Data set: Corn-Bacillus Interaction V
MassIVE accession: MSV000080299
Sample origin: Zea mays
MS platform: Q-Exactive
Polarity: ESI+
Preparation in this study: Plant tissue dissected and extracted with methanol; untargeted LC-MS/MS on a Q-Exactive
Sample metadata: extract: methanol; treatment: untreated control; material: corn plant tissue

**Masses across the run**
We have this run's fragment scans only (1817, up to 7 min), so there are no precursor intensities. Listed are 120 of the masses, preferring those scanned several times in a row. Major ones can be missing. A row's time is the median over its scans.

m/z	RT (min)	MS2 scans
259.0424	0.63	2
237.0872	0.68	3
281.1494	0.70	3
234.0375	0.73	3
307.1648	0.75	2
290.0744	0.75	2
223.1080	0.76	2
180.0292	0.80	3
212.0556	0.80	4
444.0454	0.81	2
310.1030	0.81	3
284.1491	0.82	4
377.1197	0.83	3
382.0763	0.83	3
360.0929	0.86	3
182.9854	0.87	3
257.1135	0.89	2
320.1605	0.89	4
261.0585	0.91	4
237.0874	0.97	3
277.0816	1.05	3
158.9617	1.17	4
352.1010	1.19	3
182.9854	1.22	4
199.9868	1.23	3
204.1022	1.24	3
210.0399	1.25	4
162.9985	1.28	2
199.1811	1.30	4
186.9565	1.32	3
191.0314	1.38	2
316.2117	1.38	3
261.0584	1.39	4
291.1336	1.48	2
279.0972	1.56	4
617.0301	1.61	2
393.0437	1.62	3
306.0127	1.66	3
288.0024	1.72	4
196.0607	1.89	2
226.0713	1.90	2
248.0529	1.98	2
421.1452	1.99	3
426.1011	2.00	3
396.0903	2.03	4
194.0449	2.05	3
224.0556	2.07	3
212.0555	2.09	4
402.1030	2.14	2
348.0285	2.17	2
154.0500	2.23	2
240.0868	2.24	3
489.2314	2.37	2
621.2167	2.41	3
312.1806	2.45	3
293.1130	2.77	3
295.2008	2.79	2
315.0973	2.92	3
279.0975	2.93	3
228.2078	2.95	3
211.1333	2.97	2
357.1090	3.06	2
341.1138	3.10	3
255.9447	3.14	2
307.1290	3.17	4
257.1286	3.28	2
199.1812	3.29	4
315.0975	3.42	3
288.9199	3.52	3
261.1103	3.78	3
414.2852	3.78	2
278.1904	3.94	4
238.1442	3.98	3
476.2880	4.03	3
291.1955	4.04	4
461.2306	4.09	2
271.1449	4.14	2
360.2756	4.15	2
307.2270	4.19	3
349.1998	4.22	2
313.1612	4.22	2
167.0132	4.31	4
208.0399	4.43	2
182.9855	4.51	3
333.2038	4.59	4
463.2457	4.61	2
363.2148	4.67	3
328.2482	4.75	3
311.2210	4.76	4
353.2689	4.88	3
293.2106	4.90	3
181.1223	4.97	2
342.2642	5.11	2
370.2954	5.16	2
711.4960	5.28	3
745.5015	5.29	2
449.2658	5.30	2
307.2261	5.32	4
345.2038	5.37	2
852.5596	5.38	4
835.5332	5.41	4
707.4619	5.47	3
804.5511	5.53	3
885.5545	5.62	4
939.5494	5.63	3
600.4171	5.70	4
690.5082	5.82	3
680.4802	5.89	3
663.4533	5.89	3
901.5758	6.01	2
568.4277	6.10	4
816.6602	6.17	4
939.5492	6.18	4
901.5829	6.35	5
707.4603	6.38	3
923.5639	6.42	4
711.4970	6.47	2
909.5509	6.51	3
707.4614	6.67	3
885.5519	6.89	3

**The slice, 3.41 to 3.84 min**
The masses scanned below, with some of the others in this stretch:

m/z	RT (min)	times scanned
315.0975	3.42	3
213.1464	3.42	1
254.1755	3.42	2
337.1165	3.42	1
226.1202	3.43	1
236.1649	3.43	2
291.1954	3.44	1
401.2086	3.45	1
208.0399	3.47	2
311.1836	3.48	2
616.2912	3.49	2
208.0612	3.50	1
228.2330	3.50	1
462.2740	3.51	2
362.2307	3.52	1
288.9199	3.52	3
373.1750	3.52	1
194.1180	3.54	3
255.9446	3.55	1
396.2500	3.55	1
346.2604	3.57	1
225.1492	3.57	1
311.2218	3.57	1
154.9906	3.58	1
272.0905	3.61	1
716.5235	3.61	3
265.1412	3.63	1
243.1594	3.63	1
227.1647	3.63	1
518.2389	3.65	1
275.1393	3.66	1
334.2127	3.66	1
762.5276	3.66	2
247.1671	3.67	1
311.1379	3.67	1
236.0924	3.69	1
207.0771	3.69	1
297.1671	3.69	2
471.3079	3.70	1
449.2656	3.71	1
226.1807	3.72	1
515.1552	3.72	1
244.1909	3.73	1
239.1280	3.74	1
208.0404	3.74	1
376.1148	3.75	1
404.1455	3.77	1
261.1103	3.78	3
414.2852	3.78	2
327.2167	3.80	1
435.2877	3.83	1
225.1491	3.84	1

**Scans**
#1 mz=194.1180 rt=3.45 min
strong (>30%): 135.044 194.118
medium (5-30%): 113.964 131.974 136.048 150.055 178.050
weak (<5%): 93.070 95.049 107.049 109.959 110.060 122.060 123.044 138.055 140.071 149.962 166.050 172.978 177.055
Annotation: Likely formula C11H15NO2 ([M+H]+, ion C11H16NO2+). (p = 0.74).
Peaks:
- 95.049: C6H7O+ (C5H9NO lost)
- 107.049: C7H7O+ (C4H9NO lost)
- 110.060: C6H8NO+ (C5H8O lost)
- 135.044: C8H7O2+ (C3H9N lost)
- 150.055: C8H8NO2+ (C3H8 lost)
- 194.118: C11H16NO2+ precursor

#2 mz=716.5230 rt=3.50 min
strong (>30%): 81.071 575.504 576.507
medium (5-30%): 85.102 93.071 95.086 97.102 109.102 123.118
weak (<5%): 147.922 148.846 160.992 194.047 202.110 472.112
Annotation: Fragments are those of a phosphatidylethanolamine. Mass fits PE 34:2, C39H74NO8P, as [M+H]+.
Peaks:
- 85.102: C6H13+
- 93.071: C7H9+
- 95.086: C7H11+
- 109.102: C8H13+
- 575.504: C37H67O4+

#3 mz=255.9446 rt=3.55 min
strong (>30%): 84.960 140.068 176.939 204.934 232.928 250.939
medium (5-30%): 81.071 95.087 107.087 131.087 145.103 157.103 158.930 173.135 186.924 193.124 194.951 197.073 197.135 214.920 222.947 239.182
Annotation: Likely inorganic or metal-containing ion. (p = 0.80)

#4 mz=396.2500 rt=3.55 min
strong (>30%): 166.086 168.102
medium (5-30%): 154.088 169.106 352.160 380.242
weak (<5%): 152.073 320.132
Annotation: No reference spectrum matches. Tentative formulas, best first: C18H39NO6P+ 0.12.

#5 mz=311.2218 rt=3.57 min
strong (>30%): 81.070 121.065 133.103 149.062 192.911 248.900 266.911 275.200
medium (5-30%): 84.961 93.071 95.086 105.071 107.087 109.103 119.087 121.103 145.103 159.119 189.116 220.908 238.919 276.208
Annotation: Composition C18H31O4+; not identified further. This scan alone may not settle the call.

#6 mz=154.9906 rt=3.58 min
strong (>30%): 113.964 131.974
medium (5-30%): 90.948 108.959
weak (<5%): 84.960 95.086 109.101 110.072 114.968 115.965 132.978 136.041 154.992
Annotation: Likely inorganic or metal-containing ion. (p = 0.80)

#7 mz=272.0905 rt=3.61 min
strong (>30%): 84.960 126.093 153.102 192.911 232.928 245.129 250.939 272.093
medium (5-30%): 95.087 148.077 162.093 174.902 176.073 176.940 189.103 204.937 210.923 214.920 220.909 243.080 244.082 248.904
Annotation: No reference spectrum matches. No confident formula. Small ions: 153.102 C8H13N2O+.

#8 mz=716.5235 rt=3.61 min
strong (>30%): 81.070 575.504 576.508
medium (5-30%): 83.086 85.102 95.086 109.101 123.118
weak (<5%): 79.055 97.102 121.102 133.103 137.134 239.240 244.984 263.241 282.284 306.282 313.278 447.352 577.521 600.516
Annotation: Level 3: PE 34:2 | C39H74NO8P | [M+H]+.
Peaks:
- 79.055: C6H7+
- 81.070: C6H9+
- 83.086: C6H11+
- 85.102: C6H13+
- 95.086: C7H11+
- 97.102: C7H13+
- 109.101: C8H13+
- 575.504: C37H67O4+
- 577.521: C37H69O4+

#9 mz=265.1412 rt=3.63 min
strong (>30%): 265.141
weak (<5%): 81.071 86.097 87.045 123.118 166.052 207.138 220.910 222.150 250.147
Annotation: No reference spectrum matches. No confident formula. Small ions: 87.045 C4H7O2+, 86.097 C5H12N+, 81.071 C6H9+.

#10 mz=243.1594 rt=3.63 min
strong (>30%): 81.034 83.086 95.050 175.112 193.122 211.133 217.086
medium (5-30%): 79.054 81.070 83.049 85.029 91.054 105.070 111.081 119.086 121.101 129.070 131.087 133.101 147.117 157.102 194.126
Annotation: Likely formula C13H22O4 ([M+H]+, ion C13H23O4+). (p = 0.96).
Peaks:
- 79.054: C6H7+
- 81.034: C5H5O+
- 81.070: C6H9+
- 83.049: C5H7O+
- 83.086: C6H11+
- 85.029: C4H5O2+
- 91.054: C7H7+
- 105.070: C8H9+
- 111.081: C7H11O+
- 119.086: C9H11+
- 121.101: C9H13+
- 129.070: C10H9+
- 133.101: C10H13+
- 147.117: C11H15+
- 157.102: C12H13+
- 175.112: C12H15O+
- 193.122: C12H17O2+
- 211.133: C12H19O3+ (CH4O lost)

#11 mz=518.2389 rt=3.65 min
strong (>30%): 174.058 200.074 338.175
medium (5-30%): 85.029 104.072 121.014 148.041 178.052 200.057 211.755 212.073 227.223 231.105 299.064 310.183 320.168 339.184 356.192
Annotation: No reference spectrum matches. No confident formula. Losses from the precursor: C6H12O6 to 338.175. Small ions: 85.029 C4H5O2+.

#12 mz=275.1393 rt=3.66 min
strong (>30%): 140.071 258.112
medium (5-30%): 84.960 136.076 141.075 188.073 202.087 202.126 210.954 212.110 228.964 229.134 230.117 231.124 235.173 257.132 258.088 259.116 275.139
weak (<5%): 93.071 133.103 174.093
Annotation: Composition C15H19N2O3+; not identified further. (p = 0.98).
Peaks:
- 136.076: C8H10NO+
- 140.071: C7H10NO2+
- 202.087: C12H12NO2+ (C3H7NO lost)
- 229.134: C14H17N2O+ (CH2O2 lost)
- 230.117: C14H16NO2+ (CH3NO lost)
- 258.112: C15H16NO3+ (NH3 lost)
- 275.139: C15H19N2O3+ precursor

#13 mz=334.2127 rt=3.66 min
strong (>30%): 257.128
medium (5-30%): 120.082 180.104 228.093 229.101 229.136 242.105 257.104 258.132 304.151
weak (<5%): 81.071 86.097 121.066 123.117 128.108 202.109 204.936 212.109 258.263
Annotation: Ion formula probably C18H28N3O3+. This scan alone may not settle the call. (p = 0.79).
Peaks:
- 257.128: C15H17N2O2+

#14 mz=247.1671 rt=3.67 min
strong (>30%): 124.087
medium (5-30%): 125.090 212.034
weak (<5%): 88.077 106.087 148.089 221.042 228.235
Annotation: Ion formula probably C12H19N6+. This scan alone may not settle the call. (p = 0.85).
Peaks:
- 124.087: C6H10N3+

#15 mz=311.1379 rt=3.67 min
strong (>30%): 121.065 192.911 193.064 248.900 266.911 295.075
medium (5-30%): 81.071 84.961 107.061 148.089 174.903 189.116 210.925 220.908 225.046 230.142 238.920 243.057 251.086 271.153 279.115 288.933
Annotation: Ion formula probably C16H20N2NaO3+. Another ion of the same compound would help confirm this. Some main peaks are unassigned, so the spectrum may be mixed.

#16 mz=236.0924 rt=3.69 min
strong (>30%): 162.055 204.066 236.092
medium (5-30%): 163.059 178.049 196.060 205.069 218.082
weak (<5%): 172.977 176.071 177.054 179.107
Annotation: Likely formula C12H13NO4 ([M+H]+, ion C12H14NO4+). (p = 0.94).
Structure candidates for C12H13NO4 [M+H]+, most likely first:
- ISO-1, COC(=O)CC1CC(c2ccc(O)cc2)=NO1, p=0.19
- methyl 2-(6-methoxy-2-oxo-1,3-dihydroindol-3-yl)acetate, COC(=O)CC1C(=O)Nc2cc(OC)ccc21, p=0.03
- not listed, p=0.78
Peaks:
- 162.055: C9H8NO2+ (C3H6O2 lost)
- 178.049: C9H8NO3+ (C3H6O lost)
- 196.060: C9H10NO4+ (C3H4 lost)
- 204.066: C11H10NO3+ (CH4O lost)
- 218.082: C12H12NO3+ (H2O lost)
- 236.092: C12H14NO4+ precursor

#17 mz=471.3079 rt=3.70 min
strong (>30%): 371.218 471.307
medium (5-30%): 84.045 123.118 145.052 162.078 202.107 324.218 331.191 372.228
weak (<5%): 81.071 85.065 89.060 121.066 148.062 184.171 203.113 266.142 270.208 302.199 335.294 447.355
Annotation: Ion formula probably C24H43N2O7+. (p = 0.78).
Peaks:
- 81.071: C6H9+
- 84.045: C4H6NO+
- 85.065: C5H9O+
- 121.066: C8H9O+
- 145.052: C9H7NO+•
- 162.078: C9H10N2O+•
- 202.107: C9H16NO4+
- 324.218: C18H30NO4+
- 335.294: C22H39O2+
- 371.218: C18H31N2O6+
- 471.307: C24H43N2O7+ precursor

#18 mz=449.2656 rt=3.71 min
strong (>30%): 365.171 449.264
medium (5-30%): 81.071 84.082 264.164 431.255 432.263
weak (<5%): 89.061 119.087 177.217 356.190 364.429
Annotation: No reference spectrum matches. No confident formula. Losses from the precursor: H2O to 431.255. Small ions: 84.082 C5H10N+, 81.071 C6H9+.

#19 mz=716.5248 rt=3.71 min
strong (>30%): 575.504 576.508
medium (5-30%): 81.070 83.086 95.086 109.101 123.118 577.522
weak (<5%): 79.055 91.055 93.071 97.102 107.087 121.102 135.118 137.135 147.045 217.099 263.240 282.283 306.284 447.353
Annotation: [M+H]+ of PE 34:2, C39H74NO8P (rule-based lipid annotation). Only the total of carbons and double bonds is known.
Peaks:
- 79.055: C6H7+
- 81.070: C6H9+
- 83.086: C6H11+
- 91.055: C7H7+
- 93.071: C7H9+
- 95.086: C7H11+
- 97.102: C7H13+
- 107.087: C8H11+
- 109.101: C8H13+
- 575.504: C37H67O4+
- 577.522: C37H69O4+

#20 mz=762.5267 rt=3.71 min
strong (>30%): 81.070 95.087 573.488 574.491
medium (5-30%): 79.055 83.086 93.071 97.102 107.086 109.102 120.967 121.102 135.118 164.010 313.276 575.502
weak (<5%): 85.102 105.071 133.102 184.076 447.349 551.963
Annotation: PG 34:3, C40H73O10P, [M+NH4]+; phosphatidylglycerol (or its isomer BMP) by its class-specific fragments. Sum composition; the individual chains are not resolved.
Peaks:
- 79.055: C6H7+
- 81.070: C6H9+
- 83.086: C6H11+
- 85.102: C6H13+
- 93.071: C7H9+
- 95.087: C7H11+
- 97.102: C7H13+
- 107.086: C8H11+
- 121.102: C9H13+
- 133.102: C10H13+
- 135.118: C10H15+
- 164.010: C4H7NO4P+
- 573.488: C37H65O4+
- 575.502: C37H67O4+

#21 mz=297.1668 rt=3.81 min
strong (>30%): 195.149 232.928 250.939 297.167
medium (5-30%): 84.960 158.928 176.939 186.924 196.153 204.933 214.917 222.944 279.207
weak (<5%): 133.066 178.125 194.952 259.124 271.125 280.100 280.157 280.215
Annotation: Likely inorganic or metal-containing ion. This scan alone may not settle the call. (p = 0.78)

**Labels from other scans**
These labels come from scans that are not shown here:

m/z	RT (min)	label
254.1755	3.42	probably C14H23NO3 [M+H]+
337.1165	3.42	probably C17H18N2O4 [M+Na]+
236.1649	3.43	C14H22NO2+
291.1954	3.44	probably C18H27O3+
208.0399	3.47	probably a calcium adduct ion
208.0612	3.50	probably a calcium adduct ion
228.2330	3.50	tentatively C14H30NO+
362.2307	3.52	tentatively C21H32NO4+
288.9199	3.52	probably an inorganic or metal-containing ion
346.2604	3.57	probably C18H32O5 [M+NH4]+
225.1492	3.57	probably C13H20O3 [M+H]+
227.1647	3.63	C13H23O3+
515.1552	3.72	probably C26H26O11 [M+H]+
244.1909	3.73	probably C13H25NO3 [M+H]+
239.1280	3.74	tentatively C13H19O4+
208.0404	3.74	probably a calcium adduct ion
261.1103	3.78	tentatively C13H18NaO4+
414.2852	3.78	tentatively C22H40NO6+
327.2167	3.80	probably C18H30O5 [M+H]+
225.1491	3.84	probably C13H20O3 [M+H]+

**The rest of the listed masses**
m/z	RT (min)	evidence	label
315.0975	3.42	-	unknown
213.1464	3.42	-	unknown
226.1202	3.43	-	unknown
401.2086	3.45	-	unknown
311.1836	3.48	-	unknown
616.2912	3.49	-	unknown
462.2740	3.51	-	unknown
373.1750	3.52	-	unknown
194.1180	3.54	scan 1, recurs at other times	probably C11H15NO2 [M+H]+ (perhaps background, or a peak's tail)
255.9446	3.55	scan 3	probably an inorganic or metal-containing ion
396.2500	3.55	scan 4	unknown
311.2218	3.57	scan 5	probably C18H31O4+
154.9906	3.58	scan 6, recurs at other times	probably an inorganic or metal-containing ion (perhaps background, or a peak's tail)
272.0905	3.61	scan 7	unknown
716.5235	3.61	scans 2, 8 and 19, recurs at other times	PE 34:2, C39H74NO8P [M+H]+ (perhaps background, or a peak's tail)
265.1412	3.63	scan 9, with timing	probably [M+Na]+ of the molecule that gives 243.1594 (C13H22O4)
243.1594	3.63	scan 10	probably C13H22O4 [M+H]+
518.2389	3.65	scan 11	unknown
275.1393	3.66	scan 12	C15H19N2O3+
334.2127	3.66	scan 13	tentatively C18H28N3O3+
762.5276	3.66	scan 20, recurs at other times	PG 34:3 or its isomer BMP, C40H73O10P [M+NH4]+ (perhaps background, or a peak's tail)
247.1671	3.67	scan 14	tentatively C12H19N6+
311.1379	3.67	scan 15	tentatively C16H20N2NaO3+ (the spectrum may be mixed)
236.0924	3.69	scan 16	probably C12H13NO4 [M+H]+
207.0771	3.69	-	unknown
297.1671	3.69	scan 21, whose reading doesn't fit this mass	unknown
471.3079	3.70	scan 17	tentatively C24H43N2O7+
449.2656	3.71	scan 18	unknown
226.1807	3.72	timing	probably [M+H-H2O]+ of the molecule that gives 244.1909 (C13H25NO3)
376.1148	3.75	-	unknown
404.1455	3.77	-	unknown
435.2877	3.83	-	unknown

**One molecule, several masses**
- At 3.63 min, 2 masses probably come from one molecule, C13H22O4: 243.1594 [M+H]+ and 265.1412 [M+Na]+.
- At 3.73 min, 2 masses probably come from one molecule, C13H25NO3: 244.1909 [M+H]+ and 226.1807 [M+H-H2O]+.